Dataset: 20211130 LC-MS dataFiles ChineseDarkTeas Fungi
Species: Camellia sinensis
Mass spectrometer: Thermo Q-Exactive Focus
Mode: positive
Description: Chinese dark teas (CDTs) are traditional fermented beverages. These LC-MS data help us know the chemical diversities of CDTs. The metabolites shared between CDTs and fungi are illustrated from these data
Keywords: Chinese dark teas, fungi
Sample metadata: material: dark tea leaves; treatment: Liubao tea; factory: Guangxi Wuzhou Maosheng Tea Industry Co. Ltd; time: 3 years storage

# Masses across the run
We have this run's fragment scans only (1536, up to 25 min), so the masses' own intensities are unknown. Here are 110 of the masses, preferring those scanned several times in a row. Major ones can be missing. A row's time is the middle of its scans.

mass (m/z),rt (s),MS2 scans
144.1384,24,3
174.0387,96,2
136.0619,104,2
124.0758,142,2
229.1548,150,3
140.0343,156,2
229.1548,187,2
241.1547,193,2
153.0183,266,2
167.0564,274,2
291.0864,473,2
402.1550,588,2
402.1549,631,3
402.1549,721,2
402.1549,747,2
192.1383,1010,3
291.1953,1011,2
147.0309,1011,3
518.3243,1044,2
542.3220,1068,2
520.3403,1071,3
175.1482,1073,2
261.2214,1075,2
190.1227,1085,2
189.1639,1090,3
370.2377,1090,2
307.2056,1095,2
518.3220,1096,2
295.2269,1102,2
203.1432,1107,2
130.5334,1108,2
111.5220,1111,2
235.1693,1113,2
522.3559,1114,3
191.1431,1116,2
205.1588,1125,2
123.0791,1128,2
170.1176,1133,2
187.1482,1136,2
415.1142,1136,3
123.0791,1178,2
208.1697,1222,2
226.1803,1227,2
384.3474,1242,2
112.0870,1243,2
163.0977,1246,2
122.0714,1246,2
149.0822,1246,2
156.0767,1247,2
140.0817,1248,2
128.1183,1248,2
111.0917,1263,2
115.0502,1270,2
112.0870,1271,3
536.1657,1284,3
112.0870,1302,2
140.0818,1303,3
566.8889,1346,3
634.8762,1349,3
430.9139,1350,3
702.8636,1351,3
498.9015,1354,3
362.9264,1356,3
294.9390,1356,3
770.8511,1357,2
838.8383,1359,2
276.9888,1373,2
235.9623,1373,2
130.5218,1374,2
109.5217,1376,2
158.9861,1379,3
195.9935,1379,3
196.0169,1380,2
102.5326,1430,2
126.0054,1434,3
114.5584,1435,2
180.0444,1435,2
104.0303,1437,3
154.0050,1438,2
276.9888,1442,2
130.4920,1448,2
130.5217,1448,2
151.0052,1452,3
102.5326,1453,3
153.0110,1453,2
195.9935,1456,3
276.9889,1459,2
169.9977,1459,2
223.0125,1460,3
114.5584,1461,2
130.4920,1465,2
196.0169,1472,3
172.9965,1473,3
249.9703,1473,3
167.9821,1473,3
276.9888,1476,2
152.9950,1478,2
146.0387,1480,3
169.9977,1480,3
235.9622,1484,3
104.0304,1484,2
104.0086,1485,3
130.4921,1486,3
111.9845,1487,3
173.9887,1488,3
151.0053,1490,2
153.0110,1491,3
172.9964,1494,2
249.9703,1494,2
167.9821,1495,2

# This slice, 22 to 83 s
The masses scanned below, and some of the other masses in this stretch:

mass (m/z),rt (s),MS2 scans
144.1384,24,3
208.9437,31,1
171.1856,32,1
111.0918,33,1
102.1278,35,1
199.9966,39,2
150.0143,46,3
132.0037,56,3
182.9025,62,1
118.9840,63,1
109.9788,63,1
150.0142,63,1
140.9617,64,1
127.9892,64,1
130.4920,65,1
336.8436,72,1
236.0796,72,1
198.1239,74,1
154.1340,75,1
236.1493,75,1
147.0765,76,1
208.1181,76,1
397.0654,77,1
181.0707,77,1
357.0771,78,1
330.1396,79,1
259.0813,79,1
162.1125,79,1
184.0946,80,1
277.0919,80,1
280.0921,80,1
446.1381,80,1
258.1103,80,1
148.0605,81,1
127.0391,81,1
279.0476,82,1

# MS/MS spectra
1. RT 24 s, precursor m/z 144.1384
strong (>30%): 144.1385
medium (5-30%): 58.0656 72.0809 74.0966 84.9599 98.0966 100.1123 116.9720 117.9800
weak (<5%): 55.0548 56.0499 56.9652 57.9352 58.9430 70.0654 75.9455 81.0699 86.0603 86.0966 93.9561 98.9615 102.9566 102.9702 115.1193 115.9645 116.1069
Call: Ion formula C8H18NO+; adduct and structure open.
Peak formulas, by exact mass:
55.0548: C4H7+ (loss of C4H11NO)
56.0499: C3H6N+ (loss of C5H12O)
58.0656: C3H8N+ (loss of C5H10O)
70.0654: C4H8N+ (loss of C4H10O)
72.0809: C4H10N+ (loss of C4H8O)
74.0966: C4H12N+ (loss of C4H6O)
81.0699: C6H9+
86.0603: C4H8NO+ (loss of C4H10)
86.0966: C5H12N+ (loss of C3H6O)
98.0966: C6H12N+ (loss of C2H6O)
100.1123: C6H14N+ (loss of C2H4O)
116.1069: C6H14NO+ (loss of C2H4)
144.1385: C8H18NO+ precursor

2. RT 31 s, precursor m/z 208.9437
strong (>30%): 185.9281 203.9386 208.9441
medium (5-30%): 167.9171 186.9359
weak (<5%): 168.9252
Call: Reads as inorganic or metal-containing ion.

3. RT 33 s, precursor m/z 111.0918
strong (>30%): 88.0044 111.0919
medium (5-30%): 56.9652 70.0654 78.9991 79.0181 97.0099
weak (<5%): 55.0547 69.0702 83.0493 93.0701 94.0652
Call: Ion formula probably C6H11N2+.

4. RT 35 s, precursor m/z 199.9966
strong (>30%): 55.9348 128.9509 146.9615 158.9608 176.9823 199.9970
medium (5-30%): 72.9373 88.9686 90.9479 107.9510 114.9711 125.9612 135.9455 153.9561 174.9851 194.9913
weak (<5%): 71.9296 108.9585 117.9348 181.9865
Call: Reads as inorganic or metal-containing ion.

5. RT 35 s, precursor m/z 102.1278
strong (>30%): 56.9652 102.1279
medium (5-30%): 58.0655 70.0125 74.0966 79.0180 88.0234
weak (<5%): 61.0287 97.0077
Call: Ion formula probably C6H16N+. This scan alone may not settle the call.

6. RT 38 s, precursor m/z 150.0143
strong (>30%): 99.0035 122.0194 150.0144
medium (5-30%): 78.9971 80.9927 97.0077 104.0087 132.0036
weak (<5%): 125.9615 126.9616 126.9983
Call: Mass differences fit H2O to 132.0036, CO to 122.0194.

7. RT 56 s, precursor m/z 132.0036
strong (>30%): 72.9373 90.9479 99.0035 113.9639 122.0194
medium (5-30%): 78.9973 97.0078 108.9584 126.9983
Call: Reads as inorganic or metal-containing ion.

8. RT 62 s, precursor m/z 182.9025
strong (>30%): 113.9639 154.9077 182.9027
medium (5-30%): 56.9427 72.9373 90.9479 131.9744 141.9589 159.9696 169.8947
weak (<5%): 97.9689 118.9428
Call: Reads as inorganic or metal-containing ion.

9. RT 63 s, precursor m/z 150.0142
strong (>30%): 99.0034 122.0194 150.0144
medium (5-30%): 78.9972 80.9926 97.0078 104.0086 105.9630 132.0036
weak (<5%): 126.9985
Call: Mass differences fit H2O to 132.0036, CO to 122.0194.

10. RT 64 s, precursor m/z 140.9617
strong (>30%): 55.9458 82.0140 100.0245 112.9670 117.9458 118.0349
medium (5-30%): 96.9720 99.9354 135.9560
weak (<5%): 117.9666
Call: Reads as inorganic or metal-containing ion. This scan alone may not settle the call.

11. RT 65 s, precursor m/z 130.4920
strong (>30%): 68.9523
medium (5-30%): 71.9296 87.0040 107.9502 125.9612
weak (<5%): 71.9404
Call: Reads as inorganic or metal-containing ion.

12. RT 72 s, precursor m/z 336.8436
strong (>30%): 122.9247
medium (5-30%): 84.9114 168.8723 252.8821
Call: Reads as inorganic or metal-containing ion.

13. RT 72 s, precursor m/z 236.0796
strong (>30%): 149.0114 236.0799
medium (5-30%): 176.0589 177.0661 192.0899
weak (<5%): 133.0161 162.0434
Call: [M+K]+ of C9H15N3O2; best candidate, uncertain: Hercynine, C[N+](C)(C)C(Cc1cnc[nH]1)C(=O)[O-]. Likely class: Carboxylic acids and derivatives. Another ion of the same compound would help confirm this.
Peak formulas, by exact mass:
133.0161: C5H6KN2+ (loss of C4H9NO2)
149.0114: C5H6KN2O+ (loss of C4H9NO)
162.0434: C6H9KN3+ (loss of C3H6O2)
176.0589: C7H11KN3+ (loss of C2H4O2)
192.0899: C8H15KN3+ (loss of CO2)
236.0799: C9H15KN3O2+ precursor

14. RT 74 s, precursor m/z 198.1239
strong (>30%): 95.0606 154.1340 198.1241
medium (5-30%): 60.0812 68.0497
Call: Elutes with scan 13, and together they fit one molecule, C9H15N3O2, as [M+K]+ there and [M+H]+ here. [M+H]+ of C9H15N3O2, probably Hercynine, C[N+](C)(C)C(Cc1cnc[nH]1)C(=O)[O-]. Likely class: Carboxylic acids and derivatives.
Ranked candidates for C9H15N3O2 [M+H]+:
Hercynine, C[N+](C)(C)C(Cc1cnc[nH]1)C(=O)[O-] 0.71
something else 0.29
Peak formulas, by exact mass:
60.0812: C3H10N+ protonated trimethylamine
68.0497: C4H6N+ (loss of C5H10N2O2)
95.0606: C5H7N2+ (loss of C4H9NO2)
154.1340: C8H16N3+ (loss of CO2)
198.1241: C9H16N3O2+ precursor

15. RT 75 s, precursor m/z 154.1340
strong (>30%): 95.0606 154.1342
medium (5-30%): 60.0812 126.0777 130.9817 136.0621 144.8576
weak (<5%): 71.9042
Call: Ion C8H16N3+, likely [M+H]+ of C8H15N3; structure open. This scan alone may not settle the call.
Ranked candidates:
N-[2-(1H-imidazol-5-yl)ethyl]propan-2-amine, CC(C)NCCc1cnc[nH]1 as [M+H]+ 0.12
2-(1H-imidazol-5-yl)ethyl-trimethylazanium, C[N+](C)(C)CCc1cnc[nH]1 as [M]+ 0.05
something else 0.83
Peak formulas, by exact mass:
60.0812: C3H10N+ (loss of C5H6N2)
95.0606: C5H7N2+ (loss of C3H9N)
154.1342: C8H16N3+ precursor

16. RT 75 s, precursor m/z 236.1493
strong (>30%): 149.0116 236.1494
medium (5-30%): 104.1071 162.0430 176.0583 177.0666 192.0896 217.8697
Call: Ion formula probably C10H22NO5+. This scan alone may not settle the call.

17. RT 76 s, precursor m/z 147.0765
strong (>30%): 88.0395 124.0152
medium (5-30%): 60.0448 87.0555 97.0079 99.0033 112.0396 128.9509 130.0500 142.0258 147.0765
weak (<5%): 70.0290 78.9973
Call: Ion C5H11N2O3+, likely [M+H]+ of C5H10N2O3; structure open. Some main peaks are unassigned, so the spectrum may be mixed.

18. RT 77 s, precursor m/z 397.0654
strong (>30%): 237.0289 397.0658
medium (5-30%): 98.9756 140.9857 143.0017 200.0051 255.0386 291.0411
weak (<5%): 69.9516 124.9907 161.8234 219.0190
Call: Reads as calcium adduct ion (CaC12H21O12+).

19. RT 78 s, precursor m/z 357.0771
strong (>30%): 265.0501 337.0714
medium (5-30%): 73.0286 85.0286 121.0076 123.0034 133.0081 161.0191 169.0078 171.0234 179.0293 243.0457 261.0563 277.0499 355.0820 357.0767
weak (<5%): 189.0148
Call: Mass differences fit HF to 337.0714. Low-mass fragments fit 85.0286 C4H5O2+, 73.0286 C3H5O2+.

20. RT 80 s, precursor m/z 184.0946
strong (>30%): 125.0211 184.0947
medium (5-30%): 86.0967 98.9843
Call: [M+Na]+ of C7H15NO3; best candidate, uncertain: Carnitine, C[N+](C)(C)CC(O)CC(=O)O. This scan alone may not settle the call.
Ranked candidates for C7H16NO3 [M+Na]+:
Carnitine, C[N+](C)(C)CC(O)CC(=O)O 0.67
something else 0.33
Peak formulas, by exact mass:
86.0967: C5H12N+ (loss of C2H3NaO3)
125.0211: C4H6NaO3+ (loss of C3H9N)
184.0947: C7H15NNaO3+ precursor

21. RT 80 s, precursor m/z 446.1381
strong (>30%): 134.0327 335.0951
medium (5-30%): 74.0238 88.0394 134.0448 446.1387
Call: Ranked ion formulas (unconfirmed): C21H24N3O6S+ 0.86. Top candidate: [M+H]+ of C21H23N3O6S. Assuming C21H24N3O6S+: assigned product ions: 335.0951 C17H19O5S+, 134.0448 C4H8NO4+, 88.0394 C3H6NO2+, 74.0238 C2H4NO2+.

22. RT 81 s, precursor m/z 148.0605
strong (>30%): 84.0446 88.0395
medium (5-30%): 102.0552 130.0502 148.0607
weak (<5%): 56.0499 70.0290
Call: [M+H]+ of C5H9NO4; best candidate, uncertain: glutamic acid, NC(CCC(=O)O)C(=O)O. Likely class: Carboxylic acids and derivatives.
Ranked candidates for C5H9NO4 [M+H]+:
glutamic acid, NC(CCC(=O)O)C(=O)O 0.51
CC(N)(CC(=O)O)C(=O)O 0.08
3-Aminopentanedioic acid, NC(CC(=O)O)CC(=O)O 0.07
N-methyl-d-aspartic acid, CNC(CC(=O)O)C(=O)O 0.03
something else 0.31
Peak formulas, by exact mass:
56.0499: C3H6N+ (loss of C2H4O4)
70.0290: C3H4NO+ (loss of C2H6O3)
84.0446: C4H6NO+ (loss of CH2O2 + H2O)
88.0395: C3H6NO2+ (loss of C2H4O2)
102.0552: C4H8NO2+ (loss of CH2O2)
130.0502: C5H8NO3+ (loss of H2O)
148.0607: C5H10NO4+ precursor

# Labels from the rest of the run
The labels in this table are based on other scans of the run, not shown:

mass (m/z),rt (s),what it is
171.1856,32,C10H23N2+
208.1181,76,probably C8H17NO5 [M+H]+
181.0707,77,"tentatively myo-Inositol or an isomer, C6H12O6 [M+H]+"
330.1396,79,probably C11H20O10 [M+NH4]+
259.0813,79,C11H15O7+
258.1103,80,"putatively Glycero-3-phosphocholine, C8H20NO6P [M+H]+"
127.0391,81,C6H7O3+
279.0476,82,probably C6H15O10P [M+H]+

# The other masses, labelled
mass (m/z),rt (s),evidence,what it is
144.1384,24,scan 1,C8H18NO+
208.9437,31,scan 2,probably an inorganic or metal-containing ion
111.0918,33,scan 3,tentatively C6H11N2+
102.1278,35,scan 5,tentatively C6H16N+
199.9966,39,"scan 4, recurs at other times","probably an inorganic or metal-containing ion (perhaps background, or a peak's tail)"
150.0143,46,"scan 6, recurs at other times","unknown (perhaps background, or a peak's tail)"
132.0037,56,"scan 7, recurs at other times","probably an inorganic or metal-containing ion (perhaps background, or a peak's tail)"
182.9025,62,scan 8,probably an inorganic or metal-containing ion
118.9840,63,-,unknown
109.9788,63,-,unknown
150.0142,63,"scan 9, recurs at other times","unknown (perhaps background, or a peak's tail)"
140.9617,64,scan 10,probably an inorganic or metal-containing ion
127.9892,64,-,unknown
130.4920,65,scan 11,probably an inorganic or metal-containing ion
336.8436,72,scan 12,probably an inorganic or metal-containing ion
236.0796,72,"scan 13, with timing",probably [M+K]+ of the molecule that gives 198.1239 (likely Hercynine)
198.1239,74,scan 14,"likely Hercynine, C9H15N3O2 [M+H]+"
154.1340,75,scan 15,probably C8H15N3 [M+H]+
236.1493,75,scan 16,tentatively C10H22NO5+
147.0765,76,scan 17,probably C5H10N2O3 [M+H]+ (the spectrum may be mixed)
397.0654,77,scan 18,probably a calcium adduct ion
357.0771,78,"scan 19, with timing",probably [M+2Na-H]+ of the molecule that gives 330.1396 (C11H20O10)
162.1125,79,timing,probably [M+H]+ of the molecule that gives 184.0946 (tentatively Carnitine)
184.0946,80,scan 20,"tentatively Carnitine, C7H15NO3 [M+Na]+"
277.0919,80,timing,probably [M+H-2H2O]+ of the molecule that gives 330.1396 (C11H20O10)
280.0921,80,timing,probably [M+Na]+ of the molecule that gives 258.1103 (putatively Glycero-3-phosphocholine)
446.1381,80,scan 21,unknown
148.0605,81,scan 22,"tentatively glutamic acid, C5H9NO4 [M+H]+"

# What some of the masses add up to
- At 74 s, 2 masses probably come from one molecule, likely Hercynine (C9H15N3O2): 198.1239 [M+H]+ and 236.0796 [M+K]+.
- At 79 s, 3 masses probably come from one molecule, C11H20O10: 330.1396 [M+NH4]+, 277.0919 [M+H-2H2O]+ and 357.0771 [M+2Na-H]+.
- At 80 s, 2 masses probably come from one molecule, tentatively Carnitine (C7H15NO3): 184.0946 [M+Na]+ and 162.1125 [M+H]+.
- At 80 s, 2 masses probably come from one molecule, putatively Glycero-3-phosphocholine (C8H20NO6P): 258.1103 [M+H]+ and 280.0921 [M+Na]+.